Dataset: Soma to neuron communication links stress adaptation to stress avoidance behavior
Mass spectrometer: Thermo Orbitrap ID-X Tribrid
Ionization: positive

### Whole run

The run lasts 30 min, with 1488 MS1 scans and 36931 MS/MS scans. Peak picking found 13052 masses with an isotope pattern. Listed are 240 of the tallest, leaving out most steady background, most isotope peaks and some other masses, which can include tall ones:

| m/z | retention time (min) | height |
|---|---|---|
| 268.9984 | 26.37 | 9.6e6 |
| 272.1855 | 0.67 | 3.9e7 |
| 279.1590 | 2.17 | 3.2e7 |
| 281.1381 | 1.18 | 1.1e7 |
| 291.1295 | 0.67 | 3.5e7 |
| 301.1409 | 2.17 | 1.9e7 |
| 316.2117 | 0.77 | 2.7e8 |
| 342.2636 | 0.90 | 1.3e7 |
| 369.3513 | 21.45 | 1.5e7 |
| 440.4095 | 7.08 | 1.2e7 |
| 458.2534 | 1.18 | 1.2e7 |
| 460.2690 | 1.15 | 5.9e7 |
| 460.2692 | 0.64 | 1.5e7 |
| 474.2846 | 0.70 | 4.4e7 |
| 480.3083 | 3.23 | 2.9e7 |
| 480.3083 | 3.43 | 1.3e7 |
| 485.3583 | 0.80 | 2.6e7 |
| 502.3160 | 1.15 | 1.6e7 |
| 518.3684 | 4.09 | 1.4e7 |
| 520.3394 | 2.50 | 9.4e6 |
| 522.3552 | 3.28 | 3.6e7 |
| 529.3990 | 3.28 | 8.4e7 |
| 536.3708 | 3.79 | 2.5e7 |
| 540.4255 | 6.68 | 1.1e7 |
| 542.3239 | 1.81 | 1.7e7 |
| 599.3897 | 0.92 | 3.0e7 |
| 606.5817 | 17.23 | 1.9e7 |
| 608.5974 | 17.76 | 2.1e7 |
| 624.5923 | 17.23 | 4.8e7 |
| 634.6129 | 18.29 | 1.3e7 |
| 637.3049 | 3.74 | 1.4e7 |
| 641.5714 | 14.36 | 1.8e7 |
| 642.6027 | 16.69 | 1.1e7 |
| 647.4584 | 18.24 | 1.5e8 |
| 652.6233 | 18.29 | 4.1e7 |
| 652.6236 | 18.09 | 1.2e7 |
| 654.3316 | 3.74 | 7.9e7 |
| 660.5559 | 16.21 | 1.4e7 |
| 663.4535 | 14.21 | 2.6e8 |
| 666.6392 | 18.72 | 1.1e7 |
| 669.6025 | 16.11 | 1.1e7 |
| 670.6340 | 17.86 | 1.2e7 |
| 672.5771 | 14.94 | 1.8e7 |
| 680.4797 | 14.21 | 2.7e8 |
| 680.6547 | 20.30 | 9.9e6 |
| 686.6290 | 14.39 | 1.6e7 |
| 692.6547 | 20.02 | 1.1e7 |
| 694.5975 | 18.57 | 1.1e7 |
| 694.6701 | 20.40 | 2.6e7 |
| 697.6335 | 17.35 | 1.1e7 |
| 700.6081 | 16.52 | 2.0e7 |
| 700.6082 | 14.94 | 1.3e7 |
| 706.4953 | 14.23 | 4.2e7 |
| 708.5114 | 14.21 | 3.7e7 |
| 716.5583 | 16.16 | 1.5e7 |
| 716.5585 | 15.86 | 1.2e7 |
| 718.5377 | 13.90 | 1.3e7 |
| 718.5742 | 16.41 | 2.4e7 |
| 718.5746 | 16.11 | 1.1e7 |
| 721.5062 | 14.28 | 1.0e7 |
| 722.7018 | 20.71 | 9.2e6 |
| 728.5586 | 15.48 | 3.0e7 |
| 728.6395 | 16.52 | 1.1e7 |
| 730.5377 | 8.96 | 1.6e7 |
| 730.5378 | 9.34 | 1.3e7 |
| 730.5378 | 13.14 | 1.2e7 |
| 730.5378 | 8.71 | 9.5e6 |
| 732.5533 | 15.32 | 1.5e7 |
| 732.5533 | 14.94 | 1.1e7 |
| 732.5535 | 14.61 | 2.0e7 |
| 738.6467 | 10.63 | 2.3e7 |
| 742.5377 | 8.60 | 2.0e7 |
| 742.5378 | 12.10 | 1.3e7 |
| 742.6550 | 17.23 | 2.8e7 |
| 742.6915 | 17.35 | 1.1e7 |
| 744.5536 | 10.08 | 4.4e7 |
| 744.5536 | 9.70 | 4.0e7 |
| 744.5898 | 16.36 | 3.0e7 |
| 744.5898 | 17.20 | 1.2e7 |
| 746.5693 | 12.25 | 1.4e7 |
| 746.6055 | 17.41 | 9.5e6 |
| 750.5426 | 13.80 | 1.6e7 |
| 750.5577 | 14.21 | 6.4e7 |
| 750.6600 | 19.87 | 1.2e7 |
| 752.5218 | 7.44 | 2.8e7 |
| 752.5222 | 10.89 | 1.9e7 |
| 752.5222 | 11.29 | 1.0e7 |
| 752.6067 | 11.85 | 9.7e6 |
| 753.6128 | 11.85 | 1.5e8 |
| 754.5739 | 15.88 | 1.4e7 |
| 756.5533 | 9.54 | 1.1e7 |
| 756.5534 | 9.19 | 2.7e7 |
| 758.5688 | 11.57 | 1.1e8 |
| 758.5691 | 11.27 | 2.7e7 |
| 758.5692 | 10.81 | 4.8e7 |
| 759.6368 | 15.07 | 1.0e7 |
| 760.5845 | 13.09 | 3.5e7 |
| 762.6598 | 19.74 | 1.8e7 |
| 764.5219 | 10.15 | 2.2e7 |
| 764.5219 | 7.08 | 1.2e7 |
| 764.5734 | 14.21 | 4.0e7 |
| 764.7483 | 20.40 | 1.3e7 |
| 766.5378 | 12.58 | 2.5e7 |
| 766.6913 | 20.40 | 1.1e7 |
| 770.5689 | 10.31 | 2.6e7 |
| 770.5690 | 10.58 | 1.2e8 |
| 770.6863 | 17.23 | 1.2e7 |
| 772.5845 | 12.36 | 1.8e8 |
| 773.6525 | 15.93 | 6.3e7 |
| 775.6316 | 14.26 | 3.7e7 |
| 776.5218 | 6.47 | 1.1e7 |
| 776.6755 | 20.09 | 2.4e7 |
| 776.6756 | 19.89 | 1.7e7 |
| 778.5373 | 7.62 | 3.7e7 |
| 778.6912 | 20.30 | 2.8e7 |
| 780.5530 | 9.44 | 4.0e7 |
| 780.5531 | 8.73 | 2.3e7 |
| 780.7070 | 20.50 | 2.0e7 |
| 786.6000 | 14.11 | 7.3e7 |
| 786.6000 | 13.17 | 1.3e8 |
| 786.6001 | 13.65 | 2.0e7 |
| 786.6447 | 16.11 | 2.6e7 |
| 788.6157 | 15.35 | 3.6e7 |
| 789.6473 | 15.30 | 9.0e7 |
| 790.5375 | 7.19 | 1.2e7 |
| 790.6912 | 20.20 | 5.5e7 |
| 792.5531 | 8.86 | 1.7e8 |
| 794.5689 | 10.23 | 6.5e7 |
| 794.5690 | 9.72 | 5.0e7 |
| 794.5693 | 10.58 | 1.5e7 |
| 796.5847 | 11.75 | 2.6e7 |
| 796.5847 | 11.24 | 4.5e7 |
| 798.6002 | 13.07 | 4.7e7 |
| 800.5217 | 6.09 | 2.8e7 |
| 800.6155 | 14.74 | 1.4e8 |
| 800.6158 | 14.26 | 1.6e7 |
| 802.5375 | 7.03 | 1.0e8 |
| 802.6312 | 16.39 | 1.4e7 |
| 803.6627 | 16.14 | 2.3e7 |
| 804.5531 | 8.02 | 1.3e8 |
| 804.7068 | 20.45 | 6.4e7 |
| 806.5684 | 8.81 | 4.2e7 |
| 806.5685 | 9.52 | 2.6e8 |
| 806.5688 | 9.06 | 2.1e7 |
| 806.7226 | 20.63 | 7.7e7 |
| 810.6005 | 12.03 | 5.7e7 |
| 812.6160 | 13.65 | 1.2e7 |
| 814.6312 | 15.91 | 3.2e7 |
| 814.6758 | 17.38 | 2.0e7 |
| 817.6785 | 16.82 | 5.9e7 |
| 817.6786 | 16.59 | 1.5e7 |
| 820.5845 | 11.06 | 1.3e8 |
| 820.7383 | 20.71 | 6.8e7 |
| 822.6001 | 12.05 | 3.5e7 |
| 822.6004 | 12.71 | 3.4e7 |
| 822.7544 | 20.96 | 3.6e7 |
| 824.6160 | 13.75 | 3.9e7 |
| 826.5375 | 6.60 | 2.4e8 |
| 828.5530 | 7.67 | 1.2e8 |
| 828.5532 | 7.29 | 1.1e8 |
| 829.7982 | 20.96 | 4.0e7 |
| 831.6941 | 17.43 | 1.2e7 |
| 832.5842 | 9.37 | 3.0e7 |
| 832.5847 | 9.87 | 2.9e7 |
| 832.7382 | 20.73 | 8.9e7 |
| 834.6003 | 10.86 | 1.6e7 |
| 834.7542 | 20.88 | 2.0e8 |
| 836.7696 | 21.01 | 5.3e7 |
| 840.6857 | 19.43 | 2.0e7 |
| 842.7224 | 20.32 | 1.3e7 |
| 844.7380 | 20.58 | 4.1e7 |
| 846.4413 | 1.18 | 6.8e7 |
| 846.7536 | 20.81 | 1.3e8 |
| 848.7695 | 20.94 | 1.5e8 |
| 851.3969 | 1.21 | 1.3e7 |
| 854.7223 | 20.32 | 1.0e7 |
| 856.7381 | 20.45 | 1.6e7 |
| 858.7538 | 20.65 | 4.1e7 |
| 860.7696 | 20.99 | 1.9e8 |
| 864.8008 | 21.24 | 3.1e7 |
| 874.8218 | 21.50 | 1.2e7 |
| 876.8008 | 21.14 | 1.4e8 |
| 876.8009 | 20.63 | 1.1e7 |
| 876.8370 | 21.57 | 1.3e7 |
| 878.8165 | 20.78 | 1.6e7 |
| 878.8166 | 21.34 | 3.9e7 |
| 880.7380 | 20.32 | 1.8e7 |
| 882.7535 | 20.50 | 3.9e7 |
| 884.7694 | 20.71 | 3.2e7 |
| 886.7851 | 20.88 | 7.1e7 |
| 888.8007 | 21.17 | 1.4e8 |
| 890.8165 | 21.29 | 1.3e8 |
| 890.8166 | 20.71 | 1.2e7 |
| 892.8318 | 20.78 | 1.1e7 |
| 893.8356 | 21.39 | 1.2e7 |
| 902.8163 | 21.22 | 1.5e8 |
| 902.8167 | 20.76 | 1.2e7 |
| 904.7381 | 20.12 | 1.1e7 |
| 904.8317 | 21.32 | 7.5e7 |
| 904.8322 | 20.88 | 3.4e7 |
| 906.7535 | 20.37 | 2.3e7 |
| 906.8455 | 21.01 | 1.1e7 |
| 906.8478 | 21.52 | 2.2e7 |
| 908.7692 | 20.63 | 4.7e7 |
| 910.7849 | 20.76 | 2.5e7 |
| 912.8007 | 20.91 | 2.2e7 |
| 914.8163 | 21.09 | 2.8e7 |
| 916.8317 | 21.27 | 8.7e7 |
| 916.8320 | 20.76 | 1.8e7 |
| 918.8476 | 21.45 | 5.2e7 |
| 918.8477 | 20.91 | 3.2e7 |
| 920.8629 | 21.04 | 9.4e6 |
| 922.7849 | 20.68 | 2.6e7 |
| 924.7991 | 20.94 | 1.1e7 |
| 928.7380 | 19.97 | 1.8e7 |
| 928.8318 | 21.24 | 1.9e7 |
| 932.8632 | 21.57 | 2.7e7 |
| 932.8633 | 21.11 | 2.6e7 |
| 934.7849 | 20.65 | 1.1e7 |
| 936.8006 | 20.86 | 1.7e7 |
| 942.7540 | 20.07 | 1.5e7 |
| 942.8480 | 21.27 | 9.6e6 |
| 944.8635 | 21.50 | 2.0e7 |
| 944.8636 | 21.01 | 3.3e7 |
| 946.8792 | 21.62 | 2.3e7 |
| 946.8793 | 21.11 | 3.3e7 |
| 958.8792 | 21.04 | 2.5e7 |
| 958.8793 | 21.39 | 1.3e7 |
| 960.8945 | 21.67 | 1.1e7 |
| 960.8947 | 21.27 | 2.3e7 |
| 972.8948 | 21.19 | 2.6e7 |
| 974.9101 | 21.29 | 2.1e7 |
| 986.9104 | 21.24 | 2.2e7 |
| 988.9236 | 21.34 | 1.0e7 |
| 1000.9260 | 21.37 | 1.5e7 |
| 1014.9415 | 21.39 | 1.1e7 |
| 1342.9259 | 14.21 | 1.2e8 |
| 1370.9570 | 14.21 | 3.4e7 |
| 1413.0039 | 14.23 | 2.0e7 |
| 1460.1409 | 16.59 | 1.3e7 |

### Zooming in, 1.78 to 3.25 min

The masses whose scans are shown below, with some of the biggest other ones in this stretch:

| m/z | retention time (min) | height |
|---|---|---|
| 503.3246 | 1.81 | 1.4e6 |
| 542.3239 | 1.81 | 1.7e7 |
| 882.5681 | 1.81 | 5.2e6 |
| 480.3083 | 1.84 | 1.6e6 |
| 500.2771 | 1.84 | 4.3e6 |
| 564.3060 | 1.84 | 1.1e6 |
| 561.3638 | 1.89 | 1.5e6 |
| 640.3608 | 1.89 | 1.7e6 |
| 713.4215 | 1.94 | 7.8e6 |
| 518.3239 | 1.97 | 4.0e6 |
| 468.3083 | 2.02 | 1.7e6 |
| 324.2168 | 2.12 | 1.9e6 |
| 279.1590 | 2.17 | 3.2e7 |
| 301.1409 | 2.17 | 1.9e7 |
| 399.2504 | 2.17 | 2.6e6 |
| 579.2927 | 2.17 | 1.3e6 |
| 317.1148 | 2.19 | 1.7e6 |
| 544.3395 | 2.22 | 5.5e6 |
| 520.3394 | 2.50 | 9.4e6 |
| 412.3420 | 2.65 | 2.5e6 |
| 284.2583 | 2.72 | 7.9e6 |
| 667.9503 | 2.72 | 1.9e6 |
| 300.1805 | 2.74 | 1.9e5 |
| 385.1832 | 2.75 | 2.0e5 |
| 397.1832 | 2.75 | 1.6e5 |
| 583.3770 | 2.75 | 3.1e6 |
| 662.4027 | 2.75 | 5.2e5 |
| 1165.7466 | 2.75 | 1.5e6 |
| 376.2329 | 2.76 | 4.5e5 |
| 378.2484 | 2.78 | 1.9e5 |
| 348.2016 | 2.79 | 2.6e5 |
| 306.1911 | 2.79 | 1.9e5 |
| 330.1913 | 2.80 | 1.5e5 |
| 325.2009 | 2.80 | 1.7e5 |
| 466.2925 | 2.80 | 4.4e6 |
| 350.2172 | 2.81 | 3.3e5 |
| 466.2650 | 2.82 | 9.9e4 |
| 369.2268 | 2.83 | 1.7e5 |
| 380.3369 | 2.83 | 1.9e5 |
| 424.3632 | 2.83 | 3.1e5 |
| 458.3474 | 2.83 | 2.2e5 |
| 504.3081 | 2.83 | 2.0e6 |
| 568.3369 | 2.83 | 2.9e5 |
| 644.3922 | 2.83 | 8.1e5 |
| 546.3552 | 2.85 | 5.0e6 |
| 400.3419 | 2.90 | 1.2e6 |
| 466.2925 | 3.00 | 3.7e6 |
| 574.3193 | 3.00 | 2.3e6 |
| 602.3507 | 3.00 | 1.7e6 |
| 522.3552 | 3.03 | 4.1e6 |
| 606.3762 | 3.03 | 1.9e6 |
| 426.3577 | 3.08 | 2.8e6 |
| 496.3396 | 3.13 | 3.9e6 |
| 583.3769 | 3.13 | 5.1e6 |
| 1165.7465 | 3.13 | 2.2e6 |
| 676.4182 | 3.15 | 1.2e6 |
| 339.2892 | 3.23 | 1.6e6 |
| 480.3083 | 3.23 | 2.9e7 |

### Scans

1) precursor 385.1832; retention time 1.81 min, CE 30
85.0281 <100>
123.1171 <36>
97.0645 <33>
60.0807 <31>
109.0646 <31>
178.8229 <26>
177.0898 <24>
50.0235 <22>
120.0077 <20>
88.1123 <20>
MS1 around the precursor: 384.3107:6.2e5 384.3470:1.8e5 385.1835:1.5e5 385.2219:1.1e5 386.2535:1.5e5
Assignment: Small ions: 109.0646 C7H9O+, 97.0645 C6H9O+, 88.1123 C5H14N+, 85.0281 C4H5O2+, 60.0807 C3H10N+. Commonly read as 85.0281 (the acylcarnitine marker), though other structures fit. The spectrum may be mixed.

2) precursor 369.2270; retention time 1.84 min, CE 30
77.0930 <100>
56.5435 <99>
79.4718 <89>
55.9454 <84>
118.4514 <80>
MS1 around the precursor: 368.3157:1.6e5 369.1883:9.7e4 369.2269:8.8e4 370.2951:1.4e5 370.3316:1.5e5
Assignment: Tentative composition C20H33O6+. This ion alone may not settle the call. Some main peaks are unassigned, so the spectrum may be mixed. The spectrum may be mixed.

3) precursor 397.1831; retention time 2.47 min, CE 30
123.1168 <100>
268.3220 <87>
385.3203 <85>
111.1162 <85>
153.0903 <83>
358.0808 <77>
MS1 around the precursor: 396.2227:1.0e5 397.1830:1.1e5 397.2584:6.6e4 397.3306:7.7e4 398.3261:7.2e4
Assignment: Tentative composition C18H30NaO8+. This ion alone may not settle the call. Estimated probability 0.73. The spectrum may be mixed.
Annotated peaks: 111.1162 C8H15+; 123.1168 C9H15+; 153.0903 C9H13O2+

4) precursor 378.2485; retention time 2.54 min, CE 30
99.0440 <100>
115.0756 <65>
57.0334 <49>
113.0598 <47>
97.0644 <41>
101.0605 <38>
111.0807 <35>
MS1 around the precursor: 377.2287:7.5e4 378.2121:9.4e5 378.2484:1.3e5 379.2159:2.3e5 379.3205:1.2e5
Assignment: The ion is C18H36NO7+. Estimated probability 0.90.
Annotated peaks: 57.0334 C3H5O+; 97.0644 C6H9O+; 99.0440 C5H7O2+; 101.0605 C5H9O2+; 111.0807 C7H11O+; 113.0598 C6H9O2+; 115.0756 C6H11O2+

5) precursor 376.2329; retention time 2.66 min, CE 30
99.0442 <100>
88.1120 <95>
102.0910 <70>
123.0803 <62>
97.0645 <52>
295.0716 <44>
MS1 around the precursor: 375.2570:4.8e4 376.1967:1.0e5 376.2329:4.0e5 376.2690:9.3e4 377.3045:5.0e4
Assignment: The ion is C18H34NO7+. A better scan would help confirm this. Estimated probability 0.91.
Annotated peaks: 88.1120 C5H14N+; 97.0645 C6H9O+; 99.0442 C5H7O2+; 102.0910 C5H12NO+; 123.0803 C8H11O+

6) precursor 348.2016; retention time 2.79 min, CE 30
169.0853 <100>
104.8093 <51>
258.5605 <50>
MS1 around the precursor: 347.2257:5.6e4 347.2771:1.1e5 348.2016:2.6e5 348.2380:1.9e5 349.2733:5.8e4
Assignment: Tentative composition C16H30NO7+. This ion alone may not settle the call. Some main peaks are unassigned, so the spectrum may be mixed.

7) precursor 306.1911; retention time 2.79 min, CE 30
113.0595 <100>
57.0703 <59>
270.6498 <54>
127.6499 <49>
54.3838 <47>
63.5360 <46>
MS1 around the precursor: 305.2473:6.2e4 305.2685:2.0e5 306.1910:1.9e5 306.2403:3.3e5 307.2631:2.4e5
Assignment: Tentative composition C14H28NO6+. A better scan would help confirm this. The spectrum may be mixed.

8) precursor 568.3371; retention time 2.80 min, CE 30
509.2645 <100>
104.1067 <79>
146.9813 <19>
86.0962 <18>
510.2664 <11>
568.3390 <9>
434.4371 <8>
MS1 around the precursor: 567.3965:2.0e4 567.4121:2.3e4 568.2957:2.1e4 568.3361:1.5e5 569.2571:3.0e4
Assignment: The ion is C28H52NNaO7P+. Estimated probability 0.98.
Annotated peaks: 86.0962 C5H12N+; 104.1067 C5H14NO+; 146.9813 C2H5NaO4P+; 568.3390 C28H52NNaO7P+ precursor

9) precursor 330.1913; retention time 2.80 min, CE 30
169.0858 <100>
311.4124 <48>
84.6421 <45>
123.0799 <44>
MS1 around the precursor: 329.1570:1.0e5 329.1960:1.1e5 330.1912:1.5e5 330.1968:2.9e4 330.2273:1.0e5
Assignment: Tentative composition C16H28NO6+. Estimated probability 0.83. The spectrum may be mixed.
Annotated peaks: 123.0799 C8H11O+; 169.0858 C9H13O3+

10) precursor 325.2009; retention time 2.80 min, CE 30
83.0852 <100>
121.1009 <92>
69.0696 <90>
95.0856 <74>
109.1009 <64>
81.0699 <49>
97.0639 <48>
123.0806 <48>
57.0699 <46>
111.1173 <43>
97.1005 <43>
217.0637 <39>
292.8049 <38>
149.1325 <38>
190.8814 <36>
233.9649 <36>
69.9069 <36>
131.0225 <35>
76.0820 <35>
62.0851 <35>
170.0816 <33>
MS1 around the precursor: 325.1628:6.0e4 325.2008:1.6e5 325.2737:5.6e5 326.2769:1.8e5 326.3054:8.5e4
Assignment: Tentative composition C18H29O5+. Estimated probability 0.68. The spectrum may be mixed.
Ranked candidates for C18H28O5 [M+H]+: 3-(2,5-dioxo-4-undecylfuran-3-yl)propanoic acid, CCCCCCCCCCCC1=C(CCC(=O)O)C(=O)OC1=O, p=0.07; 5-[(E)-dodec-10-enoyl]-2,2-dimethyl-1,3-dioxane-4,6-dione, CC=CCCCCCCCCC(=O)C1C(=O)OC(C)(C)OC1=O, p=0.03; not listed, p=0.90
Annotated peaks: 57.0699 C4H9+; 69.0696 C5H9+; 81.0699 C6H9+; 83.0852 C6H11+; 95.0856 C7H11+; 97.0639 C6H9O+; 97.1005 C7H13+; 109.1009 C8H13+; 111.1173 C8H15+; 121.1009 C9H13+; 123.0806 C8H11O+; 149.1325 C11H17+

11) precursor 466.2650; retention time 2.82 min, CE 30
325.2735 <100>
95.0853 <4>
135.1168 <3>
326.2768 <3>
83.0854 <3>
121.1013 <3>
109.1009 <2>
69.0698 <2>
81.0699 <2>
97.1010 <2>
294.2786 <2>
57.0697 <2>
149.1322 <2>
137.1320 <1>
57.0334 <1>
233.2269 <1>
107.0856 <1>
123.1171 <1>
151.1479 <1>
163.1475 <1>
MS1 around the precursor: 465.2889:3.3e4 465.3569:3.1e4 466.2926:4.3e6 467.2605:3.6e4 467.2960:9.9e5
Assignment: Formula candidates: C21H40NO10+, score 0.66. If right, neutral C21H36O10, [M+NH4]+. The spectrum may be mixed.

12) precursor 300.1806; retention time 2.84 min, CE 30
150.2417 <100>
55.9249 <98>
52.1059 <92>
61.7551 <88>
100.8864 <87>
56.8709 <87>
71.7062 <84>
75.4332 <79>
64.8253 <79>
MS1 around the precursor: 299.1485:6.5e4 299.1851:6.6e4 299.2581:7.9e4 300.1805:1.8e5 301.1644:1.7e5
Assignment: Tentative composition C15H26NO5+. A better scan would help confirm this. Some main peaks are unassigned, so the spectrum may be mixed.

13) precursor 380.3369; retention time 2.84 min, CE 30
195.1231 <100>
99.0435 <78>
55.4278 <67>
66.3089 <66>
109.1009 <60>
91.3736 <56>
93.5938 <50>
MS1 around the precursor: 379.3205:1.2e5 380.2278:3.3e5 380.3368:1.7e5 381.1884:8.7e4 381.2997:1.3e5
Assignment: Tentative composition C20H46NO5+. Some main peaks are unassigned, so the spectrum may be mixed. The spectrum may be mixed.

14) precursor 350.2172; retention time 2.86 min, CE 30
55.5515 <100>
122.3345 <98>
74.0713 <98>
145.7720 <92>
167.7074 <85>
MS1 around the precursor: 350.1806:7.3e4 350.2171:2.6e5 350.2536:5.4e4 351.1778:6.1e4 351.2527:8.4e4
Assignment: Tentative composition C16H32NO7+. A better scan would help confirm this. Some main peaks are unassigned, so the spectrum may be mixed.

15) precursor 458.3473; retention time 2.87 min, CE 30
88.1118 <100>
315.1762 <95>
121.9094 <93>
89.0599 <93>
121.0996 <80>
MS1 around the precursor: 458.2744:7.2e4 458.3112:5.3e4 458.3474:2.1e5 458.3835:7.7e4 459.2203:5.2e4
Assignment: Tentative composition C25H48NO6+. A better scan would help confirm this. Some main peaks are unassigned, so the spectrum may be mixed. The spectrum may be mixed.

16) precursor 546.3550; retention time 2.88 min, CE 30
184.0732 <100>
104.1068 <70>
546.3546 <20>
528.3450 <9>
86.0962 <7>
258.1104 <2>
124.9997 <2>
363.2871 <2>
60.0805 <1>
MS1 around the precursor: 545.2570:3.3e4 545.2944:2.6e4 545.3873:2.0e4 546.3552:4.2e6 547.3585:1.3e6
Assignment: [M+H]+ of LPC 20:3, C28H52NO7P (rule-based lipid annotation).
Annotated peaks: 86.0962 C5H12N+; 104.1068 C5H14NO+; 184.0732 C5H15NO4P+; 528.3450 C28H51NO6P+ (H2O lost); 546.3546 C28H53NO7P+ precursor

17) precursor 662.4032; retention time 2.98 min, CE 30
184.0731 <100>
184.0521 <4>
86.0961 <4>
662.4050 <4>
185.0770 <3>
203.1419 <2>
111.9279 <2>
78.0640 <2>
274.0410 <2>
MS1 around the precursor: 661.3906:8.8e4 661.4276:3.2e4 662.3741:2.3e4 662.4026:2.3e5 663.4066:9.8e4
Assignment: Likely formula C33H60NO10P ([M+H]+, ion C33H61NO10P+). Estimated probability 0.90. Likely class: Glycerophospholipids.
Annotated peaks: 184.0731 C5H15NO4P+; 662.4050 C33H61NO10P+ precursor

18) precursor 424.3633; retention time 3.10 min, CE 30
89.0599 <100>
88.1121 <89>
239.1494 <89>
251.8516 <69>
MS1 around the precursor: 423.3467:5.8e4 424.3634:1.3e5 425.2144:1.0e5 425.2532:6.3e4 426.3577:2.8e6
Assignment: Tentative composition C22H50NO6+. Estimated probability 0.72. The spectrum may be mixed.

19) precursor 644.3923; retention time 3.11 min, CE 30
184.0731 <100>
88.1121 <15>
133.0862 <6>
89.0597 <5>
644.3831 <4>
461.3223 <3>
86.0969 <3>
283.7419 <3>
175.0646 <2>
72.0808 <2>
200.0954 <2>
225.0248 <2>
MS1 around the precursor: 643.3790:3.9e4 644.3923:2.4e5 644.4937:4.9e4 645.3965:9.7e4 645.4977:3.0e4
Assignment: Tentative composition C33H59NO9P+. This ion alone may not settle the call. Estimated probability 0.57.
Annotated peaks: 88.1121 C5H14N+; 184.0731 C5H15NO4P+

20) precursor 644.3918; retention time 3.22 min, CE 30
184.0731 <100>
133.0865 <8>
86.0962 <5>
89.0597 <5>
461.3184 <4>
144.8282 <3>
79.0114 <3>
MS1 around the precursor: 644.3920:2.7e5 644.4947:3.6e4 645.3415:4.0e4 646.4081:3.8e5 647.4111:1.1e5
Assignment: Tentative composition C33H59NO9P+. This ion alone may not settle the call. Estimated probability 0.66.
Annotated peaks: 86.0962 C5H12N+; 184.0731 C5H15NO4P+

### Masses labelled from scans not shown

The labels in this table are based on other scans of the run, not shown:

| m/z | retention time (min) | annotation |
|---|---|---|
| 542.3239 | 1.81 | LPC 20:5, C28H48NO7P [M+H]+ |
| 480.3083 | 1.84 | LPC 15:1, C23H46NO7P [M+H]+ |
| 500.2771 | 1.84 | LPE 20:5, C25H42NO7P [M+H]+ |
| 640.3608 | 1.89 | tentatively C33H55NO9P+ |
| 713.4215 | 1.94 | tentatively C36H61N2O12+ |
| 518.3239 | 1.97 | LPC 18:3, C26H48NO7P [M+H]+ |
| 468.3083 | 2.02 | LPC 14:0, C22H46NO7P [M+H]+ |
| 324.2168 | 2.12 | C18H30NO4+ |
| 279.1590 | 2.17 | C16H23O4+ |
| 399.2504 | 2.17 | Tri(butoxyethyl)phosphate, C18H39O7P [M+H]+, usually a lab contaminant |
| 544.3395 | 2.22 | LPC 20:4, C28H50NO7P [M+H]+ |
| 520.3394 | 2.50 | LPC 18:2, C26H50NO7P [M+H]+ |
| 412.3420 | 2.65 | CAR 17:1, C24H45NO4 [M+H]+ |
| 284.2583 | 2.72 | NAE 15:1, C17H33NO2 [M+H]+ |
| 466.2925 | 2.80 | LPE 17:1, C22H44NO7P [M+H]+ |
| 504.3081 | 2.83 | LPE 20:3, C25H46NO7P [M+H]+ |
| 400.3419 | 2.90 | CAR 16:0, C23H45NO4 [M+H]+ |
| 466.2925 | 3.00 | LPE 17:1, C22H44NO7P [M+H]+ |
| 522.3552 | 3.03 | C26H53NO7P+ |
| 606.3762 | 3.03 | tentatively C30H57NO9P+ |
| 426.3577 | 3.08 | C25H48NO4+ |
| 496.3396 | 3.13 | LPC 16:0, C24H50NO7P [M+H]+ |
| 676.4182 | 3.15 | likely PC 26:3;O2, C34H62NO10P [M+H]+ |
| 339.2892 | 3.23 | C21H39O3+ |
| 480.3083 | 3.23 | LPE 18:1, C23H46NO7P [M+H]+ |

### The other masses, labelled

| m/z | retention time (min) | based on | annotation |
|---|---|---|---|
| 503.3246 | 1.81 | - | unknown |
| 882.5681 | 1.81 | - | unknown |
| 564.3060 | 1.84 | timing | probably [M+Na]+ of the molecule that gives 542.3239 (LPC 20:5) |
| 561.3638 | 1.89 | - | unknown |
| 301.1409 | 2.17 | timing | probably [M+Na]+ of the molecule that gives 279.1590 (C16H22O4) |
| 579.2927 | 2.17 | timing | probably [2M+Na]+ of the molecule that gives 279.1590 (C16H22O4) |
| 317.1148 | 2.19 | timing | probably [M+K]+ of the molecule that gives 279.1590 (C16H22O4) |
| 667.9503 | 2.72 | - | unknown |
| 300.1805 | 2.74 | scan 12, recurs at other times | tentatively C15H26NO5+ (the spectrum may be mixed) (perhaps background, or a peak's tail) |
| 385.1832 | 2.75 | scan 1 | unknown |
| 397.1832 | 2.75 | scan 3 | tentatively C18H30NaO8+ (the spectrum may be mixed) |
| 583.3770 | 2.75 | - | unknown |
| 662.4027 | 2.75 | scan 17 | probably C33H60NO10P [M+H]+ |
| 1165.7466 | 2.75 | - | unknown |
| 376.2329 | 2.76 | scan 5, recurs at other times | probably C18H34NO7+ (perhaps background, or a peak's tail) |
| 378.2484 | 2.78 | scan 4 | C18H36NO7+ |
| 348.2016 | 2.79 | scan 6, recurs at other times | tentatively C16H30NO7+ (the spectrum may be mixed) (perhaps background, or a peak's tail) |
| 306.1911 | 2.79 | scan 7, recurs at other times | tentatively C14H28NO6+ (the spectrum may be mixed) (perhaps background, or a peak's tail) |
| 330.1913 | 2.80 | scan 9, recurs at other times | tentatively C16H28NO6+ (the spectrum may be mixed) (perhaps background, or a peak's tail) |
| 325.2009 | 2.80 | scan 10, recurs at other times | tentatively C18H29O5+ (the spectrum may be mixed) (perhaps background, or a peak's tail) |
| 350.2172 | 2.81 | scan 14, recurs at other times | tentatively C16H32NO7+ (the spectrum may be mixed) (perhaps background, or a peak's tail) |
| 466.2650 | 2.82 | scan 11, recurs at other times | unknown (perhaps background, or a peak's tail) |
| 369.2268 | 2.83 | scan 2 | tentatively C20H33O6+ (the spectrum may be mixed) |
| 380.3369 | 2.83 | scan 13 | tentatively C20H46NO5+ (the spectrum may be mixed) |
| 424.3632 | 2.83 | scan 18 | tentatively C22H50NO6+ (the spectrum may be mixed) |
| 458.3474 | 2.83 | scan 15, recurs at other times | tentatively C25H48NO6+ (the spectrum may be mixed) (perhaps background, or a peak's tail) |
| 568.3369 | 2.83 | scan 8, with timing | probably [M+Na]+ of the molecule that gives 546.3552 (LPC 20:3) |
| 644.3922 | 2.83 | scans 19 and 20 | tentatively C33H59NO9P+ |
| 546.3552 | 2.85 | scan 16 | LPC 20:3, C28H52NO7P [M+H]+ |
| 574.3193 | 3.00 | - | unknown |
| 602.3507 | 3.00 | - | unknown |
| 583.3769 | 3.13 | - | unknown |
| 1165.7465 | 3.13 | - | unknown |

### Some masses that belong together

- At 1.81 min, 2 masses probably come from one molecule, LPC 20:5 (C28H48NO7P): 542.3239 [M+H]+ and 564.3060 [M+Na]+.
- At 2.17 min, 4 masses probably come from one molecule, C16H22O4: 279.1590 [M+H]+, 301.1409 [M+Na]+, 317.1148 [M+K]+ and 579.2927 [2M+Na]+.
- At 2.85 min, 2 masses probably come from one molecule, LPC 20:3 (C28H52NO7P): 546.3552 [M+H]+ and 568.3369 [M+Na]+.